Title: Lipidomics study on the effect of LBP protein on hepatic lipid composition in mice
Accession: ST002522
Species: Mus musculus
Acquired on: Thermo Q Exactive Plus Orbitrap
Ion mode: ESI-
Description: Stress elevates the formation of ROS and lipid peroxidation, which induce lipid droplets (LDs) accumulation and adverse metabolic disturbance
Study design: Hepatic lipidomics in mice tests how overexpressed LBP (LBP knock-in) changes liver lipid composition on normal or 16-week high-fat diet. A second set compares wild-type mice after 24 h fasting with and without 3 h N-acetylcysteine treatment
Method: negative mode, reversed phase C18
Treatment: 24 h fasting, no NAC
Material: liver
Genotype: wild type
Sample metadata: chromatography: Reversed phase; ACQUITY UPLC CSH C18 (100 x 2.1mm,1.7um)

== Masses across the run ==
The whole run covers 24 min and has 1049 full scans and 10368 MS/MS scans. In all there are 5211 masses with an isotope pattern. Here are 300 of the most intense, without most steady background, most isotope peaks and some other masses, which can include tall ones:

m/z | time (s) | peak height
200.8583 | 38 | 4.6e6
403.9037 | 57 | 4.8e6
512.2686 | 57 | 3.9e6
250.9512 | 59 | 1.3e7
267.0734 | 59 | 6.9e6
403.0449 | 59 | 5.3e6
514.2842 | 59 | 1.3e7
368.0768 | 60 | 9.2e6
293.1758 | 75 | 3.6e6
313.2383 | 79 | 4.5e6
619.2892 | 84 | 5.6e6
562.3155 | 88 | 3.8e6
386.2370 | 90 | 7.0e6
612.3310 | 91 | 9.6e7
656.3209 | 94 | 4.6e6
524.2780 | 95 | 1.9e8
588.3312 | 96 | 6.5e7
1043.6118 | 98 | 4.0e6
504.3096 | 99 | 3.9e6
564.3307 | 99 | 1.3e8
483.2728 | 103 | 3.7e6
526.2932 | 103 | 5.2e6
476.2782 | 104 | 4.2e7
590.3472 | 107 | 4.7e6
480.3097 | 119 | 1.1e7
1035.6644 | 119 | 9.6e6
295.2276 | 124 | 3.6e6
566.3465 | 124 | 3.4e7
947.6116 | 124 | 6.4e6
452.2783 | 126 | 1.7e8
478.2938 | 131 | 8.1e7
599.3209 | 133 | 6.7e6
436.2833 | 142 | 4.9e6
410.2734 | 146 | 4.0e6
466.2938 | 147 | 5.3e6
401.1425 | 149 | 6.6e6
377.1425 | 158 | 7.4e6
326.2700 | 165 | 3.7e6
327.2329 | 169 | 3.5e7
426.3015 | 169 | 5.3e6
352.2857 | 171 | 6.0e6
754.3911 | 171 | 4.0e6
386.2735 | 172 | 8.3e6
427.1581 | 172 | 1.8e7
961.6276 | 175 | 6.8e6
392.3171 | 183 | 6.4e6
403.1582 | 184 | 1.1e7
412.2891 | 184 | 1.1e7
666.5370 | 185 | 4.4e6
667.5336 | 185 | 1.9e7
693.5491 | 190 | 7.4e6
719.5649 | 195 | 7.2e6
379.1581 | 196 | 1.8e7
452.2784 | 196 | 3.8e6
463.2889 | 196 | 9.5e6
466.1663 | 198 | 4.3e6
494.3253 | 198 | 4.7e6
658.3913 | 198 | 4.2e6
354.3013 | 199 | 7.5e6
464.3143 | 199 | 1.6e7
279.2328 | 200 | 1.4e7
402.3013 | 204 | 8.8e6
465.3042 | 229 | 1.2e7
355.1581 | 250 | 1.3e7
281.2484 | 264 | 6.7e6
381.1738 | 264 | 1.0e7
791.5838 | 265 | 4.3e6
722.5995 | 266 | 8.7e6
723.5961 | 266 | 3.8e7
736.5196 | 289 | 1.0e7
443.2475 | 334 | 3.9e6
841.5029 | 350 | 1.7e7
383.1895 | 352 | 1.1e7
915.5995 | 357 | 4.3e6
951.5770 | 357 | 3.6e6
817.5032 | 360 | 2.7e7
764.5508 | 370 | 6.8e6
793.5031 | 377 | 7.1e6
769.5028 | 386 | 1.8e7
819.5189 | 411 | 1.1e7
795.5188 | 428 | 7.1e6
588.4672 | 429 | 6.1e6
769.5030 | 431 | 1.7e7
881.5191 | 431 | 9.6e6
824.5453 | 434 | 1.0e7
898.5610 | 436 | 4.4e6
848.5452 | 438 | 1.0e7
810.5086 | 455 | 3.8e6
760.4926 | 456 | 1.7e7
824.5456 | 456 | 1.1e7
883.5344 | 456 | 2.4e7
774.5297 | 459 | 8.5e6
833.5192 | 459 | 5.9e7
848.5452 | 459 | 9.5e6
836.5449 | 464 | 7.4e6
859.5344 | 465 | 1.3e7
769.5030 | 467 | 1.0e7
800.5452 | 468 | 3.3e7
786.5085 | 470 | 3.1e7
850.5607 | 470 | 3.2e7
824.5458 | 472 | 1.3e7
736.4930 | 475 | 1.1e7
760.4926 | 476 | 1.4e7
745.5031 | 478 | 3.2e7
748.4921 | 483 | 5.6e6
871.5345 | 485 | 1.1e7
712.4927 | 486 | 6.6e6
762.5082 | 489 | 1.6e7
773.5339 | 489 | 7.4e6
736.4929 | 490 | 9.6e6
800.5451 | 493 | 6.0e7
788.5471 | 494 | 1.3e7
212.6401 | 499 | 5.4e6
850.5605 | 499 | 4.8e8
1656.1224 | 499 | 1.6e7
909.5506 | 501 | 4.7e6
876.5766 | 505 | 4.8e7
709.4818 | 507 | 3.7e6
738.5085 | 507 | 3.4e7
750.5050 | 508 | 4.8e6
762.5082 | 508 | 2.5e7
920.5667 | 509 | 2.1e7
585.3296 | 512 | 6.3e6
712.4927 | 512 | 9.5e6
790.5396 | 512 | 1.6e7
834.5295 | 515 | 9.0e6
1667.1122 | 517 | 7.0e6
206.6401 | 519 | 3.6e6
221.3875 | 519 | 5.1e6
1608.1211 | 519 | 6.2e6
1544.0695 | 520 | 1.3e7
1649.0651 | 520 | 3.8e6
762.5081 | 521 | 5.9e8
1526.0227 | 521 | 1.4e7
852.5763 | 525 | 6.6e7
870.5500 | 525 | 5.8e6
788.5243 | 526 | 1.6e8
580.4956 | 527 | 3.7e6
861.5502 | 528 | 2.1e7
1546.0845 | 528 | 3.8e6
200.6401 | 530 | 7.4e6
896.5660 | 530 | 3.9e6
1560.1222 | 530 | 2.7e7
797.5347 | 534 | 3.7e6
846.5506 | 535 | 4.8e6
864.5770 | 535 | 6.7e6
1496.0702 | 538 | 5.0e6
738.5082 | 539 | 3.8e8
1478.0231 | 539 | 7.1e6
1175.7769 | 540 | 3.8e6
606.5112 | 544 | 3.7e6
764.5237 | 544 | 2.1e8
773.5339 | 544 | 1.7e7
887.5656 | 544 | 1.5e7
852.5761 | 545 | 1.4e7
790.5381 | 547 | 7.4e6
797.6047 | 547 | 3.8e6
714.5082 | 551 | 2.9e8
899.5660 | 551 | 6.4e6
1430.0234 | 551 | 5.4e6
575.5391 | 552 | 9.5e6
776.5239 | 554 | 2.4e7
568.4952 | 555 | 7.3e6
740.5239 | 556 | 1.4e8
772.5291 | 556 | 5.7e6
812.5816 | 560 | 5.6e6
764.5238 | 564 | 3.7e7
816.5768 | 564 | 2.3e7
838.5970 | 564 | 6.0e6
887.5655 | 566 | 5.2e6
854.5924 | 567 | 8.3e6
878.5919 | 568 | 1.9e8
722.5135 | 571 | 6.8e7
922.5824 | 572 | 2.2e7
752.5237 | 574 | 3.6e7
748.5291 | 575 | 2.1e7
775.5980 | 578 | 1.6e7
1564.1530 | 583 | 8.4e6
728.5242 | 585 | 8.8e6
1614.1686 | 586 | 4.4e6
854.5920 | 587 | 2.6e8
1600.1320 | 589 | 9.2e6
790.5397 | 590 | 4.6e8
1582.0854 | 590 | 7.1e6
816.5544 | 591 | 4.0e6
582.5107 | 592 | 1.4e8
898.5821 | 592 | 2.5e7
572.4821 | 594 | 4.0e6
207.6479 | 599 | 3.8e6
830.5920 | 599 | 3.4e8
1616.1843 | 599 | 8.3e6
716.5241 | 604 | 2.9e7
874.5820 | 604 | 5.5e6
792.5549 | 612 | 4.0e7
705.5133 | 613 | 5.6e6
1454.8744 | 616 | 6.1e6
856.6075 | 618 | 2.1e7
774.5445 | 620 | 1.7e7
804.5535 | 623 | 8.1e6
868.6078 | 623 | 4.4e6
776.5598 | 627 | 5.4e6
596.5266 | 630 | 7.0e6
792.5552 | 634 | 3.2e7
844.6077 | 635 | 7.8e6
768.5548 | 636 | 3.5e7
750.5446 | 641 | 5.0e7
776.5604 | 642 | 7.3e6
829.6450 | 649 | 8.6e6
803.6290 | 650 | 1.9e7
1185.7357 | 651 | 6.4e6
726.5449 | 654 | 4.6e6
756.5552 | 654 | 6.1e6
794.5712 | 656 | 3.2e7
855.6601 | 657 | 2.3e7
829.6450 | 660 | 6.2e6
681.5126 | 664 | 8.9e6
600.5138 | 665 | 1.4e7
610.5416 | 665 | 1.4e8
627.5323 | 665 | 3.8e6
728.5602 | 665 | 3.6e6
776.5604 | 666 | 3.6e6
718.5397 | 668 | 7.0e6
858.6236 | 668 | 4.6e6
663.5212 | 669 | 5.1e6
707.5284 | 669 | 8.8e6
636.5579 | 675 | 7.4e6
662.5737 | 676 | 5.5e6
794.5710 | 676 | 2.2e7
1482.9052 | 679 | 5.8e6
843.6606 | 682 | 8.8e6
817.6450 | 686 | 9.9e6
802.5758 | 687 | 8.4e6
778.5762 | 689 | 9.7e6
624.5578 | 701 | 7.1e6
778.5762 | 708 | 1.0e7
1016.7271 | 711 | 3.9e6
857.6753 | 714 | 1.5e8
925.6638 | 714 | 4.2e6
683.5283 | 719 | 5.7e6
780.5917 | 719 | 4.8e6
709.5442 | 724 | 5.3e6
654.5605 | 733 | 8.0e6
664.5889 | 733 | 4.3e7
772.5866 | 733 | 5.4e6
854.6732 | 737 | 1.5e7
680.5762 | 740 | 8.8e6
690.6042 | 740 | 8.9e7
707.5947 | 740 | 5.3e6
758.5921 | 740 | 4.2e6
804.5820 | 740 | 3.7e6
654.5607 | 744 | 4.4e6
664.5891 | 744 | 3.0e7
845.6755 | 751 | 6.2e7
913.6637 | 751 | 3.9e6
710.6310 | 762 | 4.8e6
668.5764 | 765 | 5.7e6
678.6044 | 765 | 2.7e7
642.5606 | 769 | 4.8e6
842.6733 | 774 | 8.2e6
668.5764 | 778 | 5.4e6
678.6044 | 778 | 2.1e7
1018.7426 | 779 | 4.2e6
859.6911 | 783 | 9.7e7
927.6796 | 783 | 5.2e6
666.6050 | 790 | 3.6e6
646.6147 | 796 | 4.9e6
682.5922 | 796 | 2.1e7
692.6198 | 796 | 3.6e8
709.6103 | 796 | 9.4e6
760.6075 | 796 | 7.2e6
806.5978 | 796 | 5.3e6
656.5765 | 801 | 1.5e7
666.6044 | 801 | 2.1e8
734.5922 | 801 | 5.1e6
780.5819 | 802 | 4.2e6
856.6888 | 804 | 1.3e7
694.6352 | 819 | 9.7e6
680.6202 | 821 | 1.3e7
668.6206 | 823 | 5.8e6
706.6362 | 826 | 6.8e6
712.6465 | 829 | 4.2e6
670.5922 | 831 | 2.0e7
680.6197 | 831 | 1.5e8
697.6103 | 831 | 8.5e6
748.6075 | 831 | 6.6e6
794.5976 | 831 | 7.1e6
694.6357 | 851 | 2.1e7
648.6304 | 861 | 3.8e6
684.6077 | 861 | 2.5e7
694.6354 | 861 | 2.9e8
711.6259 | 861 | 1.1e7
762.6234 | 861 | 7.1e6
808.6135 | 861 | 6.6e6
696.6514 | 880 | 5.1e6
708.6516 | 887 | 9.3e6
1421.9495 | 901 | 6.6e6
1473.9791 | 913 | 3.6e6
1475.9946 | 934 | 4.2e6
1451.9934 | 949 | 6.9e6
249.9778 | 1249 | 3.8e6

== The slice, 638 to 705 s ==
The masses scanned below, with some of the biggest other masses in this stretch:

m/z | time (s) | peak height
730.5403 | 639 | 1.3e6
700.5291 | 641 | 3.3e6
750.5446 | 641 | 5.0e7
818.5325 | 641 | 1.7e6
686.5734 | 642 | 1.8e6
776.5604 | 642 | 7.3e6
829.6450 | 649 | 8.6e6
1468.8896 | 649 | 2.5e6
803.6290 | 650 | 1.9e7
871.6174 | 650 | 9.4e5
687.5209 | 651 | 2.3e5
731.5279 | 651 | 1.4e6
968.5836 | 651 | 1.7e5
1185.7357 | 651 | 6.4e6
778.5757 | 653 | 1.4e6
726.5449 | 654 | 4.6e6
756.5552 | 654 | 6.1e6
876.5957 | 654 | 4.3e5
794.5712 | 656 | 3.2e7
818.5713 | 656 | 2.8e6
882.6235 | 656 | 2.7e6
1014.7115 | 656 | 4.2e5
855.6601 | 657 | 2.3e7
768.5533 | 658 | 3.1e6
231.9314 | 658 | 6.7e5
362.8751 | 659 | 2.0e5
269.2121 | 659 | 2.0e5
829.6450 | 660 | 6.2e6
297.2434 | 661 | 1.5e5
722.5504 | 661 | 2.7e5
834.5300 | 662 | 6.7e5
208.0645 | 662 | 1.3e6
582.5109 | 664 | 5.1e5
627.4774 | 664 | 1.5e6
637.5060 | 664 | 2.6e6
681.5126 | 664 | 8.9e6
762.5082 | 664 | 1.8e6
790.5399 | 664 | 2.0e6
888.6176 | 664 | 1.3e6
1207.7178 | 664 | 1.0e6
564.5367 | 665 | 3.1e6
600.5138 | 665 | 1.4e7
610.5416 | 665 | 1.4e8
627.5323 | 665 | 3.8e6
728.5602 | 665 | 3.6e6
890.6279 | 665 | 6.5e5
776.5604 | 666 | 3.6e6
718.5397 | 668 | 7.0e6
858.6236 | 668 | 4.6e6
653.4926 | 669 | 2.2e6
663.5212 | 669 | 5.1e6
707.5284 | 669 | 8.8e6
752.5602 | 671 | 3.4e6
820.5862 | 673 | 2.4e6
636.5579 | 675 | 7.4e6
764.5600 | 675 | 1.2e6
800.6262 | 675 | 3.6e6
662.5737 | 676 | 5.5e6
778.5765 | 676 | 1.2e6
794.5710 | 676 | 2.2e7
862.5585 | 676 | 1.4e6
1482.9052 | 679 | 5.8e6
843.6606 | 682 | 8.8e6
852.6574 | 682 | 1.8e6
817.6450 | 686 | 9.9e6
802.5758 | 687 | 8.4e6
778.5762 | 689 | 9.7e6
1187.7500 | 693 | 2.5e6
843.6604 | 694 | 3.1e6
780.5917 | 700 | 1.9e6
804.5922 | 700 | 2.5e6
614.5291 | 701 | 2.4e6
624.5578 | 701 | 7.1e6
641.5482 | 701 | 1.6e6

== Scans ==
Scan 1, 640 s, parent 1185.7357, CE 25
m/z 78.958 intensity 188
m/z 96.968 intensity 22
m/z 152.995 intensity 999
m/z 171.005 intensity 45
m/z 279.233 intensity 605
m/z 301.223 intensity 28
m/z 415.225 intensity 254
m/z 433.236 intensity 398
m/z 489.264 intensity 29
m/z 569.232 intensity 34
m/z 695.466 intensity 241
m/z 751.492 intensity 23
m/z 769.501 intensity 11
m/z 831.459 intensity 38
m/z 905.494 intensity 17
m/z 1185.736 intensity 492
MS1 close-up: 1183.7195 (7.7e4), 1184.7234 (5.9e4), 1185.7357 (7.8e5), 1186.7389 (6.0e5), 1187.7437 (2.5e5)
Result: Likely formula C63H112O16P2 ([M-H]-, ion C63H111O16P2-).
Structure candidates for C63H112O16P2 [M-H]-, most likely first: CCCCCC=CCC=CCCCCCCCC(=O)OCC(O)COP(=O)(O)OCC(O)COP(=O)(O)OCC(COC(=O)CCCCCCCC=CCC=CCCCCC)OC(=O)CCCCCCCC=CCC=CCCCCC (0.43); 1,2,2'-trilinoleoyl-,1'-monolysocardiolipin, CCCCCC=CCC=CCCCCCCCC(=O)OCC(COP(=O)(O)OCC(O)COP(=O)(O)OCC(CO)OC(=O)CCCCCCCC=CCC=CCCCCC)OC(=O)CCCCCCCC=CCC=CCCCCC (0.15); other (0.42)
Assigned peaks: 1185.736 C63H111O16P2- precursor; 695.466 C39H68O8P-; 433.236 C21H38O7P-; 415.225 C21H36O6P-; 279.233 C18H31O2-; 152.995 C3H6O5P-

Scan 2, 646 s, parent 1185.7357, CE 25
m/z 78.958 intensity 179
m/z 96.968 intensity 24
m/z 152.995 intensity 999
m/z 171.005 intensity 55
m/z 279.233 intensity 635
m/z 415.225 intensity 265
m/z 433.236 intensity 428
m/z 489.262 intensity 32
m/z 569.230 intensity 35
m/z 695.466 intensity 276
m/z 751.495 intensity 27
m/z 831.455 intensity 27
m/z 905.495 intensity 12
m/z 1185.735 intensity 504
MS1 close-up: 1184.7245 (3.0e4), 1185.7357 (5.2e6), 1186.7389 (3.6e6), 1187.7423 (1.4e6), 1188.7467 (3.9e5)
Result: Likely formula C63H112O16P2 ([M-H]-, ion C63H111O16P2-). Likely class: Glycerophospholipids.
Structure candidates for C63H112O16P2 [M-H]-, most likely first: CCCCCC=CCC=CCCCCCCCC(=O)OCC(O)COP(=O)(O)OCC(O)COP(=O)(O)OCC(COC(=O)CCCCCCCC=CCC=CCCCCC)OC(=O)CCCCCCCC=CCC=CCCCCC (0.43); 1,2,2'-trilinoleoyl-,1'-monolysocardiolipin, CCCCCC=CCC=CCCCCCCCC(=O)OCC(COP(=O)(O)OCC(O)COP(=O)(O)OCC(CO)OC(=O)CCCCCCCC=CCC=CCCCCC)OC(=O)CCCCCCCC=CCC=CCCCCC (0.15); other (0.42)
Assigned peaks: 1185.735 C63H111O16P2- precursor; 695.466 C39H68O8P-; 433.236 C21H38O7P-; 415.225 C21H36O6P-; 279.233 C18H31O2-; 171.005 C3H8O6P-; 152.995 C3H6O5P-

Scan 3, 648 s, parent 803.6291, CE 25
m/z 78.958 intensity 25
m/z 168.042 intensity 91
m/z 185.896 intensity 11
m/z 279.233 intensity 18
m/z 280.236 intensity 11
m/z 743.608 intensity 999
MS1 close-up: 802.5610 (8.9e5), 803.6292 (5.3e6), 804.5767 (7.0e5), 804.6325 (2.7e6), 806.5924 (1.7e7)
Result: Lipid: SM 38:1;O2 (C43H87N2O6P, [M+HCOO]-).
Assigned peaks: 743.608 C42H84N2O6P- loss of C2H4O2; 168.042 C4H11NO4P-

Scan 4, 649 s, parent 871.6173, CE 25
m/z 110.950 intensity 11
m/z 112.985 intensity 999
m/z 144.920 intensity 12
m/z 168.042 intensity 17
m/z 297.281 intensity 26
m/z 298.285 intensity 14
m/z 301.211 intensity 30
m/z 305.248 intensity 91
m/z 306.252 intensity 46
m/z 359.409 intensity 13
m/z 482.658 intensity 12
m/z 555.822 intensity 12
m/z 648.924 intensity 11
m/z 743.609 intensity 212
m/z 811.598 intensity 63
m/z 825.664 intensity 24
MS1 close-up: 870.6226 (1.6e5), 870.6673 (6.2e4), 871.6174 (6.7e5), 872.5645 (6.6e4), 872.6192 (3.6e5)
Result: Appears at about the same time as scan 3, and the two masses fit one molecule, C43H87N2O6P, as [M+HCOO]- there and [M+HCOO+HCOONa]- here. So this ion is probably C45H89N2NaO10P-.
Assigned peaks: 811.598 C45H84N2O8P-; 305.248 C20H33O2-; 112.985 C2H2NaO4-

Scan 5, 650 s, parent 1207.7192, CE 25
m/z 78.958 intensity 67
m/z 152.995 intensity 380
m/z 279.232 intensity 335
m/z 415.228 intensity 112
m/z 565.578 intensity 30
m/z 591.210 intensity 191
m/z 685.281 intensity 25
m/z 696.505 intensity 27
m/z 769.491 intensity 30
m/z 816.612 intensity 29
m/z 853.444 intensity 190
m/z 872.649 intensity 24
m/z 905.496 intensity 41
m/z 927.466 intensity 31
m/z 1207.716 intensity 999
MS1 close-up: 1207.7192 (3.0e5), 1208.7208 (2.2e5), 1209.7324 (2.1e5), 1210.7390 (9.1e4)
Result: Best ion formula, uncertain: C63H110NaO16P2-. This ion alone may not settle the call.
Assigned peaks: 1207.716 C63H110NaO16P2- precursor; 905.496 C45H79O14P2-; 853.444 C44H71O12P2-; 415.228 C28H31O3-; 279.232 C18H31O2-

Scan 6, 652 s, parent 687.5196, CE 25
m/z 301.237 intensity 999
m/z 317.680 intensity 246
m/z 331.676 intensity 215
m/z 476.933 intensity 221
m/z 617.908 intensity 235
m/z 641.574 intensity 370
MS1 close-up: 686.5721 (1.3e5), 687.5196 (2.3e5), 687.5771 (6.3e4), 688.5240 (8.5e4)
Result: Reads as inorganic or metal-containing ion.

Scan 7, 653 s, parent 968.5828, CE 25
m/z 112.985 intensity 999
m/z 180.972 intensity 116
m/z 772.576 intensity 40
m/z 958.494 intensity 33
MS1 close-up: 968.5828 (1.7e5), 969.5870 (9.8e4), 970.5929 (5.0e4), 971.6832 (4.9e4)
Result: Best ion formula, uncertain: C49H86F3NO12P-. This ion alone may not settle the call.
Assigned peaks: 180.972 CH4F2O6P-

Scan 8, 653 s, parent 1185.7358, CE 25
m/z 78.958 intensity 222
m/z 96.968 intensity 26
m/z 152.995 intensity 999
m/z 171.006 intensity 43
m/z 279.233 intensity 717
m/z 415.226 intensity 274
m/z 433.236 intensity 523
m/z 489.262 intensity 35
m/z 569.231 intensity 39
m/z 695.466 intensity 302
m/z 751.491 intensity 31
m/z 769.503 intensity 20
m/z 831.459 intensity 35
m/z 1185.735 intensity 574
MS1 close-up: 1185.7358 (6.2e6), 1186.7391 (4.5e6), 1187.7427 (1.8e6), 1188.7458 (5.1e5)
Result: Likely formula C63H112O16P2 ([M-H]-, ion C63H111O16P2-).
Structure candidates for C63H112O16P2 [M-H]-, most likely first: CCCCCC=CCC=CCCCCCCCC(=O)OCC(O)COP(=O)(O)OCC(O)COP(=O)(O)OCC(COC(=O)CCCCCCCC=CCC=CCCCCC)OC(=O)CCCCCCCC=CCC=CCCCCC (0.43); 1,2,2'-trilinoleoyl-,1'-monolysocardiolipin, CCCCCC=CCC=CCCCCCCCC(=O)OCC(COP(=O)(O)OCC(O)COP(=O)(O)OCC(CO)OC(=O)CCCCCCCC=CCC=CCCCCC)OC(=O)CCCCCCCC=CCC=CCCCCC (0.15); other (0.42)
Assigned peaks: 1185.735 C63H111O16P2- precursor; 695.466 C39H68O8P-; 433.236 C21H38O7P-; 415.226 C21H36O6P-; 279.233 C18H31O2-; 171.006 C3H8O6P-; 152.995 C3H6O5P-

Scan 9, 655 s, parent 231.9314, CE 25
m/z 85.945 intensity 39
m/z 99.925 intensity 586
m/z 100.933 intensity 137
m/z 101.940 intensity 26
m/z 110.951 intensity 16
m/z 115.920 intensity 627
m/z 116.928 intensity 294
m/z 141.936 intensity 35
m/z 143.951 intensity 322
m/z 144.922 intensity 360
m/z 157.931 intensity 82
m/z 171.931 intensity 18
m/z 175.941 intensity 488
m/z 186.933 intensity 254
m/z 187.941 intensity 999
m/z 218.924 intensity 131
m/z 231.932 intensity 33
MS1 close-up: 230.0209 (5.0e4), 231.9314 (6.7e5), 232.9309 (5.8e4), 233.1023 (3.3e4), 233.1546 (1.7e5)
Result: Reads as inorganic or metal-containing ion.

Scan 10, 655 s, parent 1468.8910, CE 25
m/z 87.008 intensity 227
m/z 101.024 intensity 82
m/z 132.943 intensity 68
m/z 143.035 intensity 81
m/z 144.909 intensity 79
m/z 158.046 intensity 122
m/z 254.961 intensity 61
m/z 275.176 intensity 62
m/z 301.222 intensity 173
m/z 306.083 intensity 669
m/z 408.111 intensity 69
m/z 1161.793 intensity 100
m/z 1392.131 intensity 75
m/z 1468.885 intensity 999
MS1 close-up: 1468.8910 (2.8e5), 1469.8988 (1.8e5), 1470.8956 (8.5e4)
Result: Formula: undetermined. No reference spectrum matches.

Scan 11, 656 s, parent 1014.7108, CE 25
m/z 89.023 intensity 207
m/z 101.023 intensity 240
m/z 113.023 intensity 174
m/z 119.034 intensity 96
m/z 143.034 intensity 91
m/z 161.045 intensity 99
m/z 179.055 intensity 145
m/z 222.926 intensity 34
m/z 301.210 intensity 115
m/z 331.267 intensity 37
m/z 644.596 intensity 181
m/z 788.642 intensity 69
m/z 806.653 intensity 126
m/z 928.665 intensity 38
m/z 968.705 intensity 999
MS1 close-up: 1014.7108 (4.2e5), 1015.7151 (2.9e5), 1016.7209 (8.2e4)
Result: Best ion formula, uncertain: C55H100NO15-.
Assigned peaks: 968.705 C54H98NO13- loss of CH2O2; 806.653 C48H88NO8-; 788.642 C48H86NO7-; 179.055 C6H11O6-; 161.045 C6H9O5-; 143.034 C6H7O4-; 101.023 C4H5O3-

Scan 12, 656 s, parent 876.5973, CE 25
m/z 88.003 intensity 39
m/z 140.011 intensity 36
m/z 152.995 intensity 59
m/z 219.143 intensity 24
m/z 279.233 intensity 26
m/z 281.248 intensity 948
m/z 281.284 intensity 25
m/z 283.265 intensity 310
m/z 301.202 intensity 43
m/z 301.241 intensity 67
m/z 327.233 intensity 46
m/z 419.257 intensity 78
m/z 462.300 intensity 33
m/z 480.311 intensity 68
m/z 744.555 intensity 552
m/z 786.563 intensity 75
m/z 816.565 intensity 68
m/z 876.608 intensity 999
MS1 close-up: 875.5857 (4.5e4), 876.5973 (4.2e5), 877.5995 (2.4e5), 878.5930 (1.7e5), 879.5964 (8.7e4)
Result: Best ion formula, uncertain: C46H87NO12P-. This ion alone may not settle the call.
Assigned peaks: 786.563 C43H81NO9P- loss of C3H6O3; 744.555 C41H79NO8P- loss of C5H8O4; 480.311 C30H42NO4-; 419.257 C21H40O6P-; 327.233 C22H31O2-; 301.202 C16H29O5-; 283.265 C18H35O2-; 281.248 C18H33O2-; 152.995 C3H6O5P-

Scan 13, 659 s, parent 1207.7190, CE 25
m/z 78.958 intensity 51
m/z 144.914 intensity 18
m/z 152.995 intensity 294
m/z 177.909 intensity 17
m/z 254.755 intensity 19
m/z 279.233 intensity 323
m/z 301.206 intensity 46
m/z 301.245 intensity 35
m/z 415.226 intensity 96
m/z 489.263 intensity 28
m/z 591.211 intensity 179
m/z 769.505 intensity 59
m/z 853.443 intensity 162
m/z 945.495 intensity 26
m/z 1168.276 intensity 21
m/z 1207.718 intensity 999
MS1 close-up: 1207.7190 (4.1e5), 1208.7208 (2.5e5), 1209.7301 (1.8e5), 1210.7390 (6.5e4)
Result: Best ion formula, uncertain: C63H110NaO16P2-. This ion alone may not settle the call.
Assigned peaks: 1207.718 C63H110NaO16P2- precursor; 853.443 C44H71O12P2-; 769.505 C44H76NaO5P2-; 279.233 C18H31O2-; 78.958 O3P-

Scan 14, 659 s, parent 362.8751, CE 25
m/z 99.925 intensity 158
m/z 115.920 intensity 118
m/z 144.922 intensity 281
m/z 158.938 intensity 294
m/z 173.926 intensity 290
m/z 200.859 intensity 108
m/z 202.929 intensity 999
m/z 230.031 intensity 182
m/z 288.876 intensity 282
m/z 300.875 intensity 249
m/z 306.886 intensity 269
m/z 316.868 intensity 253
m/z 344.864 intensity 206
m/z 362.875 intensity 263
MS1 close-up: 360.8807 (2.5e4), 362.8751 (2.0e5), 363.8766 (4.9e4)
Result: Reads as inorganic or metal-containing ion.

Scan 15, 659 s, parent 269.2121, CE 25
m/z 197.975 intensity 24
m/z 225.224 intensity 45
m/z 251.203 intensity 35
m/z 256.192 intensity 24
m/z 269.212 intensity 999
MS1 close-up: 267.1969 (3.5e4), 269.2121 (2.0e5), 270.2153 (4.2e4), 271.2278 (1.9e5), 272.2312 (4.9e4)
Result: Best ion formula, uncertain: C16H29O3-.

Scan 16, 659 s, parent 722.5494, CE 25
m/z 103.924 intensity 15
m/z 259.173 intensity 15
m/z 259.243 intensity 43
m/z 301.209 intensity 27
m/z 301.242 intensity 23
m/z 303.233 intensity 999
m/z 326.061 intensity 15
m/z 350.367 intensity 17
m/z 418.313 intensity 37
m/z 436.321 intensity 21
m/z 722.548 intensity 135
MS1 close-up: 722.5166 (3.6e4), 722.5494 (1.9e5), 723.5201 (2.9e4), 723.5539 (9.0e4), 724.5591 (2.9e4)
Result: Best ion formula, uncertain: C42H77NO6P-. This ion alone may not settle the call.
Assigned peaks: 722.548 C42H77NO6P- precursor; 303.233 C20H31O2-; 259.243 C19H31-

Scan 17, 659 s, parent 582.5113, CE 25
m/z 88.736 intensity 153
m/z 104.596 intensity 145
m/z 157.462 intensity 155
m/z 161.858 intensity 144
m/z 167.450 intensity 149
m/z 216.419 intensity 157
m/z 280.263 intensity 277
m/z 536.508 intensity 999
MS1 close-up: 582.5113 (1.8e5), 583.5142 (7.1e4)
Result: The ion is C35H68NO5-.

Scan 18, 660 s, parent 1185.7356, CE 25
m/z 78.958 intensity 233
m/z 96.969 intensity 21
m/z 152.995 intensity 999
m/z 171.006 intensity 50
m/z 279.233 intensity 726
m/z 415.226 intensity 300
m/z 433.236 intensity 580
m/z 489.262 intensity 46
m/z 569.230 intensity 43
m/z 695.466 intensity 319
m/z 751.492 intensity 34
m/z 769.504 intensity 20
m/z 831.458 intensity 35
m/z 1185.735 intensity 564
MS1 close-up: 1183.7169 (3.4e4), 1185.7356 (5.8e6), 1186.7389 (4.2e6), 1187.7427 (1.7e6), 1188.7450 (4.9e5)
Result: Likely formula C63H112O16P2 ([M-H]-, ion C63H111O16P2-).
Structure candidates for C63H112O16P2 [M-H]-, most likely first: CCCCCC=CCC=CCCCCCCCC(=O)OCC(O)COP(=O)(O)OCC(O)COP(=O)(O)OCC(COC(=O)CCCCCCCC=CCC=CCCCCC)OC(=O)CCCCCCCC=CCC=CCCCCC (0.43); 1,2,2'-trilinoleoyl-,1'-monolysocardiolipin, CCCCCC=CCC=CCCCCCCCC(=O)OCC(COP(=O)(O)OCC(O)COP(=O)(O)OCC(CO)OC(=O)CCCCCCCC=CCC=CCCCCC)OC(=O)CCCCCCCC=CCC=CCCCCC (0.15); other (0.42)
Assigned peaks: 1185.735 C63H111O16P2- precursor; 695.466 C39H68O8P-; 489.262 C24H42O8P-; 433.236 C21H38O7P-; 415.226 C21H36O6P-; 279.233 C18H31O2-; 171.006 C3H8O6P-; 152.995 C3H6O5P-

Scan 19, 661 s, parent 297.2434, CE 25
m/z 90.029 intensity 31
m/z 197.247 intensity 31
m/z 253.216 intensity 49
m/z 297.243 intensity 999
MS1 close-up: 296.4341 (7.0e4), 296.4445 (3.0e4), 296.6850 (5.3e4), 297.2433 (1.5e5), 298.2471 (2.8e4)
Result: Best ion formula, uncertain: C18H33O3-.

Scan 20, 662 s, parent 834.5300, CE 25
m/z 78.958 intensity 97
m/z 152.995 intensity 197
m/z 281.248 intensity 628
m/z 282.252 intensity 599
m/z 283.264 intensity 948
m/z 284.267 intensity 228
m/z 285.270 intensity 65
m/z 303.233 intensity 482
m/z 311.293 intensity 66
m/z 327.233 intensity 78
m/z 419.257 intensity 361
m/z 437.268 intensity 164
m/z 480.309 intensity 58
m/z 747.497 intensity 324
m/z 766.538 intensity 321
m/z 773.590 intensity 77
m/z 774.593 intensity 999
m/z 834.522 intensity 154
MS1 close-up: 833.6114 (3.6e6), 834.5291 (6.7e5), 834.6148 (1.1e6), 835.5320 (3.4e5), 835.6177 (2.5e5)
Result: The ion is C46H77NO10P-. Likely class: Glycerophospholipids. The spectrum may be mixed.
Assigned peaks: 834.522 C46H77NO10P- precursor; 747.497 C43H72O8P- loss of C3H5NO2; 480.309 C23H47NO7P-; 419.257 C21H40O6P-; 327.233 C22H31O2-; 303.233 C20H31O2-; 283.264 C18H35O2-; 281.248 C18H33O2-; 152.995 C3H6O5P-

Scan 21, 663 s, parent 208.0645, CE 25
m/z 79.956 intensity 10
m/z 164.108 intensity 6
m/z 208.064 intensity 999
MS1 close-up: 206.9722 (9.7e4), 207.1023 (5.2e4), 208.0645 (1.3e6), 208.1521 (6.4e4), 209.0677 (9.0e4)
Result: [M-H]- of C7H15NO4S, probably 3[N-Morpholino]propane sulfonic acid, O=S(=O)(O)CCCN1CCOCC1. A better scan would help confirm this.
Structure candidates for C7H15NO4S [M-H]-, most likely first: 3[N-Morpholino]propane sulfonic acid, O=S(=O)(O)CCCN1CCOCC1 (0.86); other (0.14)

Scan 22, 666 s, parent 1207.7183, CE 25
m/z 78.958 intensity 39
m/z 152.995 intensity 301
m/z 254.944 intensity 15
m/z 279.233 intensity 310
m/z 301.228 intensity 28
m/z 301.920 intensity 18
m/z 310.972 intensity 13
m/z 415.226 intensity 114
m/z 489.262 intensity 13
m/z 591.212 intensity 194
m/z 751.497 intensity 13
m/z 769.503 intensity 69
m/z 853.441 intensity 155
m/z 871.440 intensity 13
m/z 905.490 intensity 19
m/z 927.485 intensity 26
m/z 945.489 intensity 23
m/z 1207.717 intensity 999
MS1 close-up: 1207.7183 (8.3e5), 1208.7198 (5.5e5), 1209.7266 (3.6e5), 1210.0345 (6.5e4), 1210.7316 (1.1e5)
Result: Best ion formula, uncertain: C63H110NaO16P2-. This ion alone may not settle the call.
Assigned peaks: 1207.717 C63H110NaO16P2- precursor; 279.233 C18H31O2-; 254.944 C3H6NaO8P2-

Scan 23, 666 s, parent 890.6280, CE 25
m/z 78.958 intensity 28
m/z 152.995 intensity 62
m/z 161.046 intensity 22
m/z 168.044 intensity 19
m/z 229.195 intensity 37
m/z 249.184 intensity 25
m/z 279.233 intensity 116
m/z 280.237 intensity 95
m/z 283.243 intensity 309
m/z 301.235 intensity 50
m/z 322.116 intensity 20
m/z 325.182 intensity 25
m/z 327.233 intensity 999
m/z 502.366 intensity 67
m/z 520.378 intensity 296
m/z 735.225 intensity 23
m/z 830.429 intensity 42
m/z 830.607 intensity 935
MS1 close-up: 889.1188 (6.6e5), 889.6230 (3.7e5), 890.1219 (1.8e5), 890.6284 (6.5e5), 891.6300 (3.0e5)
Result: A weak lead: PC O-42:7, C50H88NO7P, [M+HCOO]-.
Assigned peaks: 830.607 C49H85NO7P- loss of C2H4O2; 502.366 C27H53NO5P-; 327.233 C22H31O2-; 283.243 C21H31-; 279.233 C18H31O2-; 152.995 C3H6O5P-

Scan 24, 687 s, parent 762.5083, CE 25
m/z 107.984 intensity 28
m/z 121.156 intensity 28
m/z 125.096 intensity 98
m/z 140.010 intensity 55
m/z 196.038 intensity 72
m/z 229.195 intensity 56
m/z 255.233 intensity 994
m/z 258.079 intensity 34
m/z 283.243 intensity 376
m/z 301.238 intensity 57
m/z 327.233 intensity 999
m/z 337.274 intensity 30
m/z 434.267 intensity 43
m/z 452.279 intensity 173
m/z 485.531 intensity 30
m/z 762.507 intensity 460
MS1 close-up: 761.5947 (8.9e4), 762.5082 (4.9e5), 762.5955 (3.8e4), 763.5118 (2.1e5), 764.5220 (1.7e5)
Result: Fragments are those of a phosphatidylethanolamine. Mass fits PE 16:0_22:6, C43H74NO8P, as [M-H]-. Chain lengths come from the fragments; sn-positions and double-bond positions are open.
Assigned peaks: 762.507 C43H73NO8P- precursor; 452.279 C28H38NO4-; 434.267 C21H41NO6P-; 327.233 C22H31O2-; 301.238 C17H33O4-; 283.243 C21H31-; 255.233 C16H31O2-; 196.038 C5H11NO5P-

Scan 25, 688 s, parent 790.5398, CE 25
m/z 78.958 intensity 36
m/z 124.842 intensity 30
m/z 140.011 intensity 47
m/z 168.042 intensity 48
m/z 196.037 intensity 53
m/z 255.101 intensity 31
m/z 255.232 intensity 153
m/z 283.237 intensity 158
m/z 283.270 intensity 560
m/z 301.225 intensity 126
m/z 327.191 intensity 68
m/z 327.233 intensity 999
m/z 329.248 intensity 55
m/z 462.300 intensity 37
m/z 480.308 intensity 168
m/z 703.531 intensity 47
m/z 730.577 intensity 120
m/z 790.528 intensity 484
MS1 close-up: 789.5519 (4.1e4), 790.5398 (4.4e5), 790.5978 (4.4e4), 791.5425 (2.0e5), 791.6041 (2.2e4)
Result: Likely formula C45H78NO8P ([M-H]-, ion C45H77NO8P-).
Assigned peaks: 329.248 C22H33O2-; 327.233 C22H31O2-; 255.232 C16H31O2-; 196.037 C5H11NO5P-; 168.042 C4H11NO4P-; 140.011 C2H7NO4P-

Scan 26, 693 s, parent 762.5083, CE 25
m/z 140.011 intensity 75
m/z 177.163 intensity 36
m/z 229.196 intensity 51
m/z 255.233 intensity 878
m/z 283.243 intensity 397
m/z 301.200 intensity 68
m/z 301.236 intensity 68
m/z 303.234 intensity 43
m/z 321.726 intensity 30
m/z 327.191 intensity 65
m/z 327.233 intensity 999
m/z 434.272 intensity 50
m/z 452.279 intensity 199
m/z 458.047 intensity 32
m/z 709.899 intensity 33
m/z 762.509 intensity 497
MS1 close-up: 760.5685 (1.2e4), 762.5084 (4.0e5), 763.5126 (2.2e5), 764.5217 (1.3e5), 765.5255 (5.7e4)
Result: Level 3: PE 16:0_22:6 | C43H74NO8P | [M-H]-.
Assigned peaks: 762.509 C43H73NO8P- precursor; 327.233 C22H31O2-; 283.243 C21H31-; 255.233 C16H31O2-; 229.196 C17H25-; 140.011 C2H7NO4P-

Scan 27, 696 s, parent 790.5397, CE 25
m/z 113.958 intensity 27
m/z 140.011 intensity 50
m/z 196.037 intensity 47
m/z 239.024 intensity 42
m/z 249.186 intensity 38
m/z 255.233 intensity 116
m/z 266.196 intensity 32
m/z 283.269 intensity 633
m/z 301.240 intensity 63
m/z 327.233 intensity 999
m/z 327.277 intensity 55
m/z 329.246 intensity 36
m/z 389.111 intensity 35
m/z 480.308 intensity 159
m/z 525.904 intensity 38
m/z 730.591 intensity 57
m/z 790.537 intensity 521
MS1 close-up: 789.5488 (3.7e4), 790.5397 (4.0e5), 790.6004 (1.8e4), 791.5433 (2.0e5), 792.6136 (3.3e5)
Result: Likely formula C45H78NO8P ([M-H]-, ion C45H77NO8P-).
Assigned peaks: 790.537 C45H77NO8P- precursor; 327.233 C22H31O2-; 255.233 C16H31O2-; 196.037 C5H11NO5P-; 140.011 C2H7NO4P-

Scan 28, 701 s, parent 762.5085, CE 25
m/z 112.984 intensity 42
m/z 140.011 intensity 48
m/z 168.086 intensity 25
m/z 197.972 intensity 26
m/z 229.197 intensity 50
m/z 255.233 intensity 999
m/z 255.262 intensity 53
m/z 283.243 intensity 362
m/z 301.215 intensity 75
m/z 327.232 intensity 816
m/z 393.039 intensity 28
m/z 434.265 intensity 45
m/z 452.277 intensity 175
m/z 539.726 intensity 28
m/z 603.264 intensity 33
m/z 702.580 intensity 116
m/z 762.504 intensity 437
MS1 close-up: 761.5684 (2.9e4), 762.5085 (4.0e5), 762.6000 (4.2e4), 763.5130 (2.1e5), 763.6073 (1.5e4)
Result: Level 3: PE 16:0_22:6 | C43H74NO8P | [M-H]-.
Assigned peaks: 762.504 C43H73NO8P- precursor; 452.277 C21H43NO7P-; 327.232 C22H31O2-; 283.243 C21H31-; 255.233 C16H31O2-; 229.197 C17H25-; 140.011 C2H7NO4P-

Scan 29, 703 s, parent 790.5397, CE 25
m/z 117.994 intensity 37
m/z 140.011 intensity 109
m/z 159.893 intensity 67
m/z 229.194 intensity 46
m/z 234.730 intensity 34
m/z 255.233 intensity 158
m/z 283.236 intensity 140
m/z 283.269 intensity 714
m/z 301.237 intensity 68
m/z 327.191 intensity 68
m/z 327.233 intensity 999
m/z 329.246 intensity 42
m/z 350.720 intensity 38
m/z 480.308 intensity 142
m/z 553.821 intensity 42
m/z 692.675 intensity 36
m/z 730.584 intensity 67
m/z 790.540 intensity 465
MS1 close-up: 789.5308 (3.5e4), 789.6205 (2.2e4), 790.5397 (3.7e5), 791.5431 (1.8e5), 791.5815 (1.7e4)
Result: Likely formula C45H78NO8P ([M-H]-, ion C45H77NO8P-). Likely class: Glycerophospholipids.
Assigned peaks: 790.540 C45H77NO8P- precursor; 480.308 C23H47NO7P-; 327.233 C22H31O2-; 301.237 C17H33O4-; 255.233 C16H31O2-; 140.011 C2H7NO4P-

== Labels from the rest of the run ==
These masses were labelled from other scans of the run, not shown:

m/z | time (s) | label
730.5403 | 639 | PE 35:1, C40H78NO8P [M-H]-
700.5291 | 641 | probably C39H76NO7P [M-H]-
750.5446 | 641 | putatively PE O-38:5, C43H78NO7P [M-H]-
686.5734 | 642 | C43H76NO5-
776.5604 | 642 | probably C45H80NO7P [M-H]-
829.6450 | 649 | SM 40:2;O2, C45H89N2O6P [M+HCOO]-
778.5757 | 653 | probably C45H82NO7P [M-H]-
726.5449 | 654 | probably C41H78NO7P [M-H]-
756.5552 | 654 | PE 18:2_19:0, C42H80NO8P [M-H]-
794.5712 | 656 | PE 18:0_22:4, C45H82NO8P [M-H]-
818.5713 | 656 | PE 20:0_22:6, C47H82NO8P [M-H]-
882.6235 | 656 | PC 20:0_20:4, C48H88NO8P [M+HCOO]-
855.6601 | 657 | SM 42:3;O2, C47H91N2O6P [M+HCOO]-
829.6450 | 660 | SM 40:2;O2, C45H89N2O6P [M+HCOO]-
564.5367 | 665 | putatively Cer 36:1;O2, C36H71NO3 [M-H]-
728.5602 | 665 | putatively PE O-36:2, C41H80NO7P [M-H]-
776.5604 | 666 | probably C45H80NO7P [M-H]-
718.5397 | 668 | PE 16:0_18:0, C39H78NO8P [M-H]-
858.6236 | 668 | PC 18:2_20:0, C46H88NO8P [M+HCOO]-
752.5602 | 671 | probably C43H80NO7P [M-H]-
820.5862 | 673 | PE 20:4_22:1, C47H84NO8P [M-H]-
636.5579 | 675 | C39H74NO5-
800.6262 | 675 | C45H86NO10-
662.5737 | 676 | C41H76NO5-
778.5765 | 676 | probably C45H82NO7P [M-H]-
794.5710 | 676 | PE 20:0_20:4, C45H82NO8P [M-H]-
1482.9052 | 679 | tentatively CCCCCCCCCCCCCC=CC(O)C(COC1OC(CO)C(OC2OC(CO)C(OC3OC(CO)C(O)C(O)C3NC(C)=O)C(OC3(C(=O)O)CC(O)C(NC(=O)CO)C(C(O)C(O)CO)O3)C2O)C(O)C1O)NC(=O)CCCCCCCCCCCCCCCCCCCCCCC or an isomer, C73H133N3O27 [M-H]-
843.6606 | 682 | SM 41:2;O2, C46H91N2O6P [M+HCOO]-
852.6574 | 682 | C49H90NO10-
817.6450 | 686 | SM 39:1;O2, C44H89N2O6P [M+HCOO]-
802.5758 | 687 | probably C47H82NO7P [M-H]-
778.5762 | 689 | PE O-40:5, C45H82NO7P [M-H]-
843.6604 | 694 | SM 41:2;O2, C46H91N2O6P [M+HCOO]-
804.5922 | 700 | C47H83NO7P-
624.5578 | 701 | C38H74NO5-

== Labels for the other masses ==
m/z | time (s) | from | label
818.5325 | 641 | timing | probably [M-H+HCOONa]- of the molecule that gives 750.5446 (putatively PE O-38:5)
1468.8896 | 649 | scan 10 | unknown
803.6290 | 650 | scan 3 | SM 38:1;O2, C43H87N2O6P [M+HCOO]-
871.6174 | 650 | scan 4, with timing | probably [M+HCOO+HCOONa]- of the molecule that gives 803.6290 (SM 38:1;O2)
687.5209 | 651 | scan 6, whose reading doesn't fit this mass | unknown
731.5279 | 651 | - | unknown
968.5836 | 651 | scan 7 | tentatively C49H86F3NO12P-
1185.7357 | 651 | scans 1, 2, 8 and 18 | probably C63H112O16P2 [M-H]-
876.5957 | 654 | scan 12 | tentatively C46H87NO12P-
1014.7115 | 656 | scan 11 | tentatively C55H100NO15-
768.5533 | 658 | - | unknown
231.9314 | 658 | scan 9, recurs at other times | probably an inorganic or metal-containing ion (perhaps background, or a peak's tail)
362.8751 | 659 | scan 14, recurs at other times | probably an inorganic or metal-containing ion (perhaps background, or a peak's tail)
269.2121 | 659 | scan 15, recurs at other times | tentatively C16H29O3- (perhaps background, or a peak's tail)
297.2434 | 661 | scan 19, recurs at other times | tentatively C18H33O3- (perhaps background, or a peak's tail)
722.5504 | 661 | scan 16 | tentatively C42H77NO6P-
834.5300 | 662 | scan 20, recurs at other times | C46H77NO10P- (the spectrum may be mixed) (perhaps background, or a peak's tail)
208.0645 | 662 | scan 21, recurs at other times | likely 3[N-Morpholino]propane sulfonic acid, C7H15NO4S [M-H]-, usually a lab contaminant (perhaps background, or a peak's tail)
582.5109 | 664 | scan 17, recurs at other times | probably C35H68NO5- (perhaps background, or a peak's tail)
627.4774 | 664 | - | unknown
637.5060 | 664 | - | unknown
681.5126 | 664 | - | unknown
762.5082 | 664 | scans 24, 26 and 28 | PE 16:0_22:6, C43H74NO8P [M-H]-
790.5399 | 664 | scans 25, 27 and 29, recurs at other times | probably C45H78NO8P [M-H]- (perhaps background, or a peak's tail)
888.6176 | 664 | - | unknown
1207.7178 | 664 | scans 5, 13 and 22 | tentatively C63H110NaO16P2-
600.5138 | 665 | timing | probably [M+Cl]- of the molecule that gives 564.5367 (putatively Cer 36:1;O2)
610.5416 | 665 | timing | probably [M+HCOO]- of the molecule that gives 564.5367 (putatively Cer 36:1;O2)
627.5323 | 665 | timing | probably [M+NO3]- of the molecule that gives 564.5367 (putatively Cer 36:1;O2)
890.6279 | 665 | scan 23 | tentatively PC O-42:7, C50H88NO7P [M+HCOO]-
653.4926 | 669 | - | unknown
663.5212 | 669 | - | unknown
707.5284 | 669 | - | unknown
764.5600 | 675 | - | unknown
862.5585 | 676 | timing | probably [M-H+HCOONa]- of the molecule that gives 794.5710 (PE 20:0_20:4)
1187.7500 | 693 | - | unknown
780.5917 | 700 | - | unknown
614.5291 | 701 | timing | probably [M+Cl]- of the molecule that gives 624.5578 (C37H73NO3)
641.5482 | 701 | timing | probably [M+NO3]- of the molecule that gives 624.5578 (C37H73NO3)

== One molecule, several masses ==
- At 641 s, 2 masses probably come from one molecule, putatively PE O-38:5 (C43H78NO7P): 750.5446 [M-H]- and 818.5325 [M-H+HCOONa]-.
- At 650 s, 2 masses probably come from one molecule, SM 38:1;O2 (C43H87N2O6P): 803.6290 [M+HCOO]- and 871.6174 [M+HCOO+HCOONa]-.
- At 665 s, 4 masses probably come from one molecule, putatively Cer 36:1;O2 (C36H71NO3): 564.5367 [M-H]-, 610.5416 [M+HCOO]-, 600.5138 [M+Cl]- and 627.5323 [M+NO3]-.
- At 676 s, 2 masses probably come from one molecule, PE 20:0_20:4 (C45H82NO8P): 794.5710 [M-H]- and 862.5585 [M-H+HCOONa]-.
- At 701 s, 3 masses probably come from one molecule, C37H73NO3: 624.5578 [M+HCOO]-, 614.5291 [M+Cl]- and 641.5482 [M+NO3]-.